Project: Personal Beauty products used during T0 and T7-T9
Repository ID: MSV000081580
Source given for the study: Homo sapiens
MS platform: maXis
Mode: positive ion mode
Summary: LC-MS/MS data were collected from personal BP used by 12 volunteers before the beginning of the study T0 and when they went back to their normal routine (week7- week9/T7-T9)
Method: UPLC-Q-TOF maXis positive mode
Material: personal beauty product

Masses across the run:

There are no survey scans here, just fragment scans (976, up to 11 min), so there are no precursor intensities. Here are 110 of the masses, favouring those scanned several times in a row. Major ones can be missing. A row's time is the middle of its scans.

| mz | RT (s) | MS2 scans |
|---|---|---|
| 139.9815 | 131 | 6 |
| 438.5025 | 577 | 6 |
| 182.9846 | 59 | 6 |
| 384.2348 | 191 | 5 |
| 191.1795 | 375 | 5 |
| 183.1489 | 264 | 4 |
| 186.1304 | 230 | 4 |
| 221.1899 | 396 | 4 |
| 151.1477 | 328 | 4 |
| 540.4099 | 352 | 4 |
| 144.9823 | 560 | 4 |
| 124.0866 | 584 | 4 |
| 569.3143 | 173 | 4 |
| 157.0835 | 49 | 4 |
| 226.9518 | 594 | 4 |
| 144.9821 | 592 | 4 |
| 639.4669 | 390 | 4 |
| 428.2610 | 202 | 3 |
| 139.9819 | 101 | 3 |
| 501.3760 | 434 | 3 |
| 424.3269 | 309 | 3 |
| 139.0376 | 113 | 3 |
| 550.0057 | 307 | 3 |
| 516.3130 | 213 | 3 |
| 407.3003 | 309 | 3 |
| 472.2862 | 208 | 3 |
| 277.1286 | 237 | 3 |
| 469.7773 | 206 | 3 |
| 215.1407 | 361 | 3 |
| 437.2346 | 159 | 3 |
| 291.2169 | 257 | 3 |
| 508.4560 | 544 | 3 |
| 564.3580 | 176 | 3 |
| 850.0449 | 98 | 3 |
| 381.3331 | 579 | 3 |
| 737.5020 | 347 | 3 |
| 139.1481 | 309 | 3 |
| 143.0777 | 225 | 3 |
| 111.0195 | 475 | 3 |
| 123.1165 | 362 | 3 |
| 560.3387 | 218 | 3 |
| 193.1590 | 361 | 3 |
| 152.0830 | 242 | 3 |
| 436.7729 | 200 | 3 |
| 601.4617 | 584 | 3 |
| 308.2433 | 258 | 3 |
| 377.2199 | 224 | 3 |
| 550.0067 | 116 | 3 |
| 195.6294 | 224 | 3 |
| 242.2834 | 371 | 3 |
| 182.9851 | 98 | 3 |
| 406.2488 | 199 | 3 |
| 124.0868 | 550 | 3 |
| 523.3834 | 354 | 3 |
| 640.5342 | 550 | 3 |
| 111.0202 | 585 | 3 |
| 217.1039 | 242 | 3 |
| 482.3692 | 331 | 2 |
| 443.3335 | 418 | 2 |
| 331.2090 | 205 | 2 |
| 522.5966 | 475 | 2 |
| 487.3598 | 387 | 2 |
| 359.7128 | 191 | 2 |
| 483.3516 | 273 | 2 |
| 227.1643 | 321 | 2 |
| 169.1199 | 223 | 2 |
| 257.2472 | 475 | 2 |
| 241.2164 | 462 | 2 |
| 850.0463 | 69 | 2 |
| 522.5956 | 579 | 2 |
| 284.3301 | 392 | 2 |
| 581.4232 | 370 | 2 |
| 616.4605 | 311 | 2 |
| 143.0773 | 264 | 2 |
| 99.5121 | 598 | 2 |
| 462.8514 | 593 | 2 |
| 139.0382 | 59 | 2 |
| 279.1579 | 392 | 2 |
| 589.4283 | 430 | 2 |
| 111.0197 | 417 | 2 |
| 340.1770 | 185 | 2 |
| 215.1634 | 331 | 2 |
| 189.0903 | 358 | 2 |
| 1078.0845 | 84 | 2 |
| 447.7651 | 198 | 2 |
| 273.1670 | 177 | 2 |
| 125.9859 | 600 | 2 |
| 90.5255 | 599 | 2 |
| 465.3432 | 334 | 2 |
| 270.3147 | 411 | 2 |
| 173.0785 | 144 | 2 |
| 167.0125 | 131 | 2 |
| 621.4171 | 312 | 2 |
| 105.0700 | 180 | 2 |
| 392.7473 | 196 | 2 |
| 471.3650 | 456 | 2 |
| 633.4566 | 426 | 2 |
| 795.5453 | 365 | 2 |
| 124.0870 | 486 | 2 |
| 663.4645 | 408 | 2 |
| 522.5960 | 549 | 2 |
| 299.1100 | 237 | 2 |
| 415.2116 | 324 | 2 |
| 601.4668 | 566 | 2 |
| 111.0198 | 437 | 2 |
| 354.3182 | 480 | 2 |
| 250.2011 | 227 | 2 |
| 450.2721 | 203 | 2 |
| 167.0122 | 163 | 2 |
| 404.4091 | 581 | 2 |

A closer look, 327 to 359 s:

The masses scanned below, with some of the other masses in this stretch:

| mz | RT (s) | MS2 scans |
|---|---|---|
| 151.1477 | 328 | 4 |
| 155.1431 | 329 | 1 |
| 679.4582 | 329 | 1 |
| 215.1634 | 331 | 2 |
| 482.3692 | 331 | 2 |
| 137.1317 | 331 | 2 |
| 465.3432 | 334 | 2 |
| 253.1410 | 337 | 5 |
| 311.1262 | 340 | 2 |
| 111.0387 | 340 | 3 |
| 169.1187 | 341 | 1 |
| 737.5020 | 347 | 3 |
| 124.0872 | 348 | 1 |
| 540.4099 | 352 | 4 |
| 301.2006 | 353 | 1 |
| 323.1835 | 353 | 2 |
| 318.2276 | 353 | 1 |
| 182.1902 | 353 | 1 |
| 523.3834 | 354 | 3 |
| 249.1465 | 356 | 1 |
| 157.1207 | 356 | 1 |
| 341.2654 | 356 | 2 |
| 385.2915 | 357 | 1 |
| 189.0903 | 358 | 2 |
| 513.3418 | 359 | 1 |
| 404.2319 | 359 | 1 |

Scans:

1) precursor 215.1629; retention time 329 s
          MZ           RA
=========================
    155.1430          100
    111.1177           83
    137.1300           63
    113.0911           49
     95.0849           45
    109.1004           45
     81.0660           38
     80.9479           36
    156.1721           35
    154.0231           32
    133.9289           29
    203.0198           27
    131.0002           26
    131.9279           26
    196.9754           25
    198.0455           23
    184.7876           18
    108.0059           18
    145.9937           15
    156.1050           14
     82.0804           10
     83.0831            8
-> Tentative composition C12H23O3+. A better scan would help confirm this. Some main peaks are unassigned, so the spectrum may be mixed.

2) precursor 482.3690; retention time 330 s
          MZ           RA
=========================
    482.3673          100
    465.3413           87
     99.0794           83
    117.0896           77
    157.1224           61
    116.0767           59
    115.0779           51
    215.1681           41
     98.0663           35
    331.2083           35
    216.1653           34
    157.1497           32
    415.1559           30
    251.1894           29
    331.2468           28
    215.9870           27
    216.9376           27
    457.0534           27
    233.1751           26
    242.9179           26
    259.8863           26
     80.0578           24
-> Ion formula C24H52NO8+; adduct and structure open. A better scan would help confirm this. Some main peaks are unassigned, so the spectrum may be mixed.

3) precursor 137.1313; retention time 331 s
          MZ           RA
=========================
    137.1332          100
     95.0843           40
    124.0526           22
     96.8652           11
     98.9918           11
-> Tentative composition C10H17+. A better scan would help confirm this.

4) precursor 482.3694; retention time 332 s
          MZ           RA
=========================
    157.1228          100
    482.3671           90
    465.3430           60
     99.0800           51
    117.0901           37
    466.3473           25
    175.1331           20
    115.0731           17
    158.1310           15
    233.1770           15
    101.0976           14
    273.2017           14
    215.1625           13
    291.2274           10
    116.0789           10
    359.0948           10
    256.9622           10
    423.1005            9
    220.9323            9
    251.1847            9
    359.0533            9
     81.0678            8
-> C24H52NO8+; most likely C24H48O8 as [M+NH4]+. No structure assigned.
Candidates for C24H48O8 [M+NH4]+, with the chance of each: CCC(C)(C)C(=O)OCCCOCCCOCCCOCCCOCCCOCCCO (0.10); C=CCOCC(C)OCC(C)OCC(C)OCC(C)OCC(C)OCC(C)OCC(C)O (in silico) (0.09); other (0.81)
Peaks: 482.3671 C24H52NO8+ (precursor); 465.3430 C24H49O8+ (loss of NH3); 251.1847 C12H27O5+; 215.1625 C12H23O3+; 175.1331 C9H19O3+; 157.1228 C9H17O2+; 117.0901 C6H13O2+; 99.0800 C6H11O+

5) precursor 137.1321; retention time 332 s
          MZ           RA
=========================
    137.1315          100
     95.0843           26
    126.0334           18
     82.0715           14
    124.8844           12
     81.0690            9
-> Tentative composition C10H17+.

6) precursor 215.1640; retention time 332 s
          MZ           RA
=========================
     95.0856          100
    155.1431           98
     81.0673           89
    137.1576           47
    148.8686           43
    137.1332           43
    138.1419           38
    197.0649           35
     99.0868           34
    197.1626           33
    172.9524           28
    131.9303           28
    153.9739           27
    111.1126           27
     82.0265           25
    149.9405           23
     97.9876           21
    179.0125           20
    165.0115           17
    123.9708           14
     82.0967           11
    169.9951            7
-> C12H23O3+; most likely C12H22O3 as [M+H]+. No structure assigned. Some main peaks are unassigned, so the spectrum may be mixed.

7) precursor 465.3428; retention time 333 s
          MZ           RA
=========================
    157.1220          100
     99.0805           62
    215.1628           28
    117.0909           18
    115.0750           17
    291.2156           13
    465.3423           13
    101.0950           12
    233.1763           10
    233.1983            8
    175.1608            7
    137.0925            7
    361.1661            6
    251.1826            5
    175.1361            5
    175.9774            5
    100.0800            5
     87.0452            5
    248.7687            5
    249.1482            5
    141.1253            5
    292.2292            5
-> Comes out with scan 4, and the two masses fit one molecule, C24H48O8, as [M+NH4]+ there and [M+H]+ here. So this ion is probably C24H49O8+.
Candidates for C24H48O8 [M+H]+, with the chance of each: C=CCOCC(C)OCC(C)OCC(C)OCC(C)OCC(C)OCC(C)OCC(C)O (in silico) (0.16); CCC(C)(C)C(=O)OCC(C)OCC(C)OCC(C)OCC(C)OCC(C)OCC(C)O (0.03); other (0.81)
Peaks: 465.3423 C24H49O8+ (precursor); 291.2156 C15H31O5+; 249.1482 C15H21O3+; 233.1763 C12H25O4+; 215.1628 C12H23O3+; 157.1220 C9H17O2+; 117.0909 C6H13O2+; 115.0750 C6H11O2+; 101.0950 C6H13O+; 99.0805 C6H11O+; 87.0452 C4H7O2+

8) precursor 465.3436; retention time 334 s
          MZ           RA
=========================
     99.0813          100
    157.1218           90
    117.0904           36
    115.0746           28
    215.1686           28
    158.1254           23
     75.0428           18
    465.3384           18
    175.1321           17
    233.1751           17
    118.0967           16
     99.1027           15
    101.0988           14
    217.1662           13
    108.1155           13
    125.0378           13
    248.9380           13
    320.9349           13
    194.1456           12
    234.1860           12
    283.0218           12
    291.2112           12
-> Appears at about the same time as scan 4, and together they fit one molecule, C24H48O8, as [M+NH4]+ there and [M+H]+ here. Without that clue: Tentatively PPG (8), CC(O)COC(C)COC(C)COC(C)COC(C)COC(C)COC(C)COC(C)CO or a related isomer (C24H50O9, [M+H-H2O]+).
Candidates, with the chance of each: PPG (8), CC(O)COC(C)COC(C)COC(C)COC(C)COC(C)COC(C)COC(C)CO as [M+H-H2O]+ (0.43); CCC(C)(C)C(=O)OCC(C)OCC(C)OCC(C)OCC(C)OCC(C)OCC(C)O as [M+H]+ (0.03); other (0.54)
Peaks: 465.3384 C24H49O8+ (precursor); 233.1751 C12H25O4+; 175.1321 C9H19O3+; 157.1218 C9H17O2+; 117.0904 C6H13O2+; 115.0746 C6H11O2+; 99.0813 C6H11O+; 75.0428 C3H7O2+

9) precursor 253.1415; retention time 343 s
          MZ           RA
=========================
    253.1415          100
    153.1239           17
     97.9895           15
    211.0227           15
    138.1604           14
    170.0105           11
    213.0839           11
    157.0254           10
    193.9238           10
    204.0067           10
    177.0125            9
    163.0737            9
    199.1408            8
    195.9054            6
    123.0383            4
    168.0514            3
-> Tentative composition C12H22NaO4+. Another ion of the same compound would help confirm this.

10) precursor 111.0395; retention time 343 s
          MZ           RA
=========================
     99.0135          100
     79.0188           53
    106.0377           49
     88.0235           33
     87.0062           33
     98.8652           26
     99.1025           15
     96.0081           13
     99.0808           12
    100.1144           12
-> Formula: undetermined. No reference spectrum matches.

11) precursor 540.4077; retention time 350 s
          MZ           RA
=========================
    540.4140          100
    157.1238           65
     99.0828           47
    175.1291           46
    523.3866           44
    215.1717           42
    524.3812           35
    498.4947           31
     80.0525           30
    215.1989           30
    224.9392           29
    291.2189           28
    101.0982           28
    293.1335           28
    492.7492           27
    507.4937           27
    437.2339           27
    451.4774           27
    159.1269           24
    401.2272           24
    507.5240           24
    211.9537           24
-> Ion formula C27H58NO9+; adduct and structure open. A better scan would help confirm this. Some main peaks are unassigned, so the spectrum may be mixed.

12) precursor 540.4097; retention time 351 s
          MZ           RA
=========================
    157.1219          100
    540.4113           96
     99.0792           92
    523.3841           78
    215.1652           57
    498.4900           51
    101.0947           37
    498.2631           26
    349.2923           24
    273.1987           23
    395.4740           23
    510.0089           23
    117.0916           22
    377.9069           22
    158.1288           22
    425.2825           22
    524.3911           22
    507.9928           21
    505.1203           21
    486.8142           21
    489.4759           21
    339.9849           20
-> Ion formula C27H58NO9+; adduct and structure open. A better scan would help confirm this. Some main peaks are unassigned, so the spectrum may be mixed.

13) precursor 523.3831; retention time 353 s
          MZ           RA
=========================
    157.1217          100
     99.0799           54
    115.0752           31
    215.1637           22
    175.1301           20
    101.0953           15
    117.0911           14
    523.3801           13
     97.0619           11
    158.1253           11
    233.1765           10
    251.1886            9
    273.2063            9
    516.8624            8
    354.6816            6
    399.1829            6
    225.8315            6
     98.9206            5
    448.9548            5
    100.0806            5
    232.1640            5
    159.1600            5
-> C27H55O9+; most likely C27H54O9 as [M+H]+. No structure assigned. Class: Organooxygen compounds.
Candidates for C27H54O9 [M+H]+, with the chance of each: C=CCOCC(C)OCC(C)OCC(C)OCC(C)OCC(C)OCC(C)OCC(C)OCC(C)O (in silico) (0.14); C=CCOC(C)COC(C)COC(C)COC(C)COC(C)COC(C)COC(C)COC(C)CO (in silico) (0.04); other (0.82)
Peaks: 523.3801 C27H55O9+ (precursor); 273.2063 C15H29O4+; 233.1765 C12H25O4+; 215.1637 C12H23O3+; 157.1217 C9H17O2+; 117.0911 C6H13O2+; 115.0752 C6H11O2+; 101.0953 C6H13O+; 99.0799 C6H11O+

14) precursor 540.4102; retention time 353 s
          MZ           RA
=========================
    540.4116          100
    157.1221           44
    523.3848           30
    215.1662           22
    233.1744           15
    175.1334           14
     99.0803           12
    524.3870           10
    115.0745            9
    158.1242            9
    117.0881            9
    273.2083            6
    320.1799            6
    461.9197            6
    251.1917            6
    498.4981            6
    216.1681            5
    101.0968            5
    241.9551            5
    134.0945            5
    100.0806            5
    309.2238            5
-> Elutes with scan 13, and together they fit one molecule, C27H54O9, as [M+H]+ there and [M+NH4]+ here. So this ion is probably C27H58NO9+.
Peaks: 540.4116 C27H58NO9+ (precursor); 523.3848 C27H55O9+ (loss of NH3); 233.1744 C12H25O4+; 175.1334 C9H19O3+; 157.1221 C9H17O2+; 115.0745 C6H11O2+; 101.0968 C6H13O+; 99.0803 C6H11O+

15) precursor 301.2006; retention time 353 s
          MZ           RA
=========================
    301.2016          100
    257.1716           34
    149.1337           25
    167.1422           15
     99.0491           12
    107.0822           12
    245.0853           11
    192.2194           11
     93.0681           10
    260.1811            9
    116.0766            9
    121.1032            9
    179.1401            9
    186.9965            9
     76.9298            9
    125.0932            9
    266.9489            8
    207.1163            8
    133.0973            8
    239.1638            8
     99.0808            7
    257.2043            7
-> Tentative composition C16H29O5+.

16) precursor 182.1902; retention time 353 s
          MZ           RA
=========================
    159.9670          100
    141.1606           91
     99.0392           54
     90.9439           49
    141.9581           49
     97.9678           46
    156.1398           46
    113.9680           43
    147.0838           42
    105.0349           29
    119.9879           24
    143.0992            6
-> Tentative composition C12H24N+. Another ion of the same compound would help confirm this. Some main peaks are unassigned, so the spectrum may be mixed.

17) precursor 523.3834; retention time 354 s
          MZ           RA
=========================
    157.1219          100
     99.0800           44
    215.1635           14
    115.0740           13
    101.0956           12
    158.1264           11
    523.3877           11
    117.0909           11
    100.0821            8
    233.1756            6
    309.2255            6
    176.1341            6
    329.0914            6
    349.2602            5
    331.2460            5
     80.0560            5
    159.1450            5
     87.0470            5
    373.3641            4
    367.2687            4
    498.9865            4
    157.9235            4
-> C27H55O9+; most likely C27H54O9 as [M+H]+. No structure assigned. Class: Organooxygen compounds.
Candidates for C27H54O9 [M+H]+, with the chance of each: C=CCOCC(C)OCC(C)OCC(C)OCC(C)OCC(C)OCC(C)OCC(C)OCC(C)O (in silico) (0.14); C=CCOC(C)COC(C)COC(C)COC(C)COC(C)COC(C)COC(C)COC(C)CO (in silico) (0.04); other (0.82)
Peaks: 523.3877 C27H55O9+ (precursor); 373.3641 C23H49O3+; 367.2687 C18H39O7+; 349.2602 C18H37O6+; 331.2460 C18H35O5+; 309.2255 C15H33O6+; 233.1756 C12H25O4+; 215.1635 C12H23O3+; 157.1219 C9H17O2+; 117.0909 C6H13O2+; 115.0740 C6H11O2+; 101.0956 C6H13O+; 99.0800 C6H11O+

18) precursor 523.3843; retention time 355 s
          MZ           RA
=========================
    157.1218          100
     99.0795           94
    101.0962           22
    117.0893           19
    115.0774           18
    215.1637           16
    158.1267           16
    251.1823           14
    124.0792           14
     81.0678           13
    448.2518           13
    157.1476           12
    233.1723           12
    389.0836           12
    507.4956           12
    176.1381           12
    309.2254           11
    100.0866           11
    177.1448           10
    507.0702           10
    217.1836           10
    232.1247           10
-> Tentatively PPG (9), CC(O)COC(C)COC(C)COC(C)COC(C)COC(C)COC(C)COC(C)COC(C)CO or a related isomer (C27H56O10, [M+H-H2O]+).

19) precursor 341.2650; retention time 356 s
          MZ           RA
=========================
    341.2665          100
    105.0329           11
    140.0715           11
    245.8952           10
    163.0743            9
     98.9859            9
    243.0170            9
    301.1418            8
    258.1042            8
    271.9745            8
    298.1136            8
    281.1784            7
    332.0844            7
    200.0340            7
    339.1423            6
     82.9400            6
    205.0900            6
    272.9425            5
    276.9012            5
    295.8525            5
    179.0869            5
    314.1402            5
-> Ion formula C18H38NaO4+; adduct and structure open. Another ion of the same compound would help confirm this.

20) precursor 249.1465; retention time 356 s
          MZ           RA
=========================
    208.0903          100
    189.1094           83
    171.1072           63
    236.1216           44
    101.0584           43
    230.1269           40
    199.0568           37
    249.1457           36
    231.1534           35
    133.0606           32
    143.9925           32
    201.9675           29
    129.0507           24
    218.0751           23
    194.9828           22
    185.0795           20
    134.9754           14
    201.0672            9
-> Ion formula C13H22NaO3+; adduct and structure open. Another ion of the same compound would help confirm this. Some main peaks are unassigned, so the spectrum may be mixed.

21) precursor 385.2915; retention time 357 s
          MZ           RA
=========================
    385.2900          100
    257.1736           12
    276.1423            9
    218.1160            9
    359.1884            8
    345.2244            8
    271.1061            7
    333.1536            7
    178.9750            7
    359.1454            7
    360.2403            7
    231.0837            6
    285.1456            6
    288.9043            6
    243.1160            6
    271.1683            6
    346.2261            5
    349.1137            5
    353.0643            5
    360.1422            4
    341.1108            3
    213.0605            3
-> Ion formula C20H42NaO5+; adduct and structure open. Another ion of the same compound would help confirm this.

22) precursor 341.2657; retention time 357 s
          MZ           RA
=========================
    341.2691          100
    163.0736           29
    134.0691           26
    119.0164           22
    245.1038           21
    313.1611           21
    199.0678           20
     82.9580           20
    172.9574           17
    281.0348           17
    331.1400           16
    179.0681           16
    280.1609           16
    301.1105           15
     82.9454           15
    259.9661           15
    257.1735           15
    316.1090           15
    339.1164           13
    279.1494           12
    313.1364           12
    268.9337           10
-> Ion formula C18H38NaO4+; adduct and structure open. Another ion of the same compound would help confirm this. Some main peaks are unassigned, so the spectrum may be mixed.

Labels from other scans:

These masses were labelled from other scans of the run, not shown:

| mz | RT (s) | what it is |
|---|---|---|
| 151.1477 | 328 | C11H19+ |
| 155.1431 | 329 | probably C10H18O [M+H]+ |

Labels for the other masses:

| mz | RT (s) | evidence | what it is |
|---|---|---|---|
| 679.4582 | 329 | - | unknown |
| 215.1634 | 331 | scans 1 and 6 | probably C12H22O3 [M+H]+ (the spectrum may be mixed) |
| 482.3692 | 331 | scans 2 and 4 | probably C24H48O8 [M+NH4]+ |
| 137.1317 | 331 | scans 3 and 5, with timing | probably [M+H-H2O]+ of the molecule that gives 155.1431 (C10H18O) |
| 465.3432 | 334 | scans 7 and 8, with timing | tentatively PPG (8) or an isomer, C24H50O9 [M+H-H2O]+, usually a lab contaminant, though it may just be [M+H]+ of the molecule that gives 482.3692 (C24H48O8) |
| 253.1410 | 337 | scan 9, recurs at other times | tentatively C12H22NaO4+ (perhaps background, or a peak's tail) |
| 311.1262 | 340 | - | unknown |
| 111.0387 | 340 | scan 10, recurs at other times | unknown (perhaps background, or a peak's tail) |
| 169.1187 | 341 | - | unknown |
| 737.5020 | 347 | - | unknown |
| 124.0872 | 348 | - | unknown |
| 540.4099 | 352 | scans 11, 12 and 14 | probably C27H58NO9+ (the spectrum may be mixed) |
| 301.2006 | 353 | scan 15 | tentatively C16H29O5+ |
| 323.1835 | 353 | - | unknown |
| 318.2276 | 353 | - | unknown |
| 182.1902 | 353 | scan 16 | tentatively C12H24N+ (the spectrum may be mixed) |
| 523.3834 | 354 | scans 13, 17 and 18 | tentatively PPG (9) or an isomer, C27H56O10 [M+H-H2O]+, usually a lab contaminant |
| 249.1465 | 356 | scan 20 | probably C13H22NaO3+ (the spectrum may be mixed) |
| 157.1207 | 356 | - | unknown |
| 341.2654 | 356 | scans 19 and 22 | probably C18H38NaO4+ |
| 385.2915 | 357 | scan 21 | probably C20H42NaO5+ |
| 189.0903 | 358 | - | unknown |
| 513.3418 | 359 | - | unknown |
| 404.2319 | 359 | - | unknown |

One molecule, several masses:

- At 329 s, 2 masses probably come from one molecule, C10H18O: 155.1431 [M+H]+ and 137.1317 [M+H-H2O]+.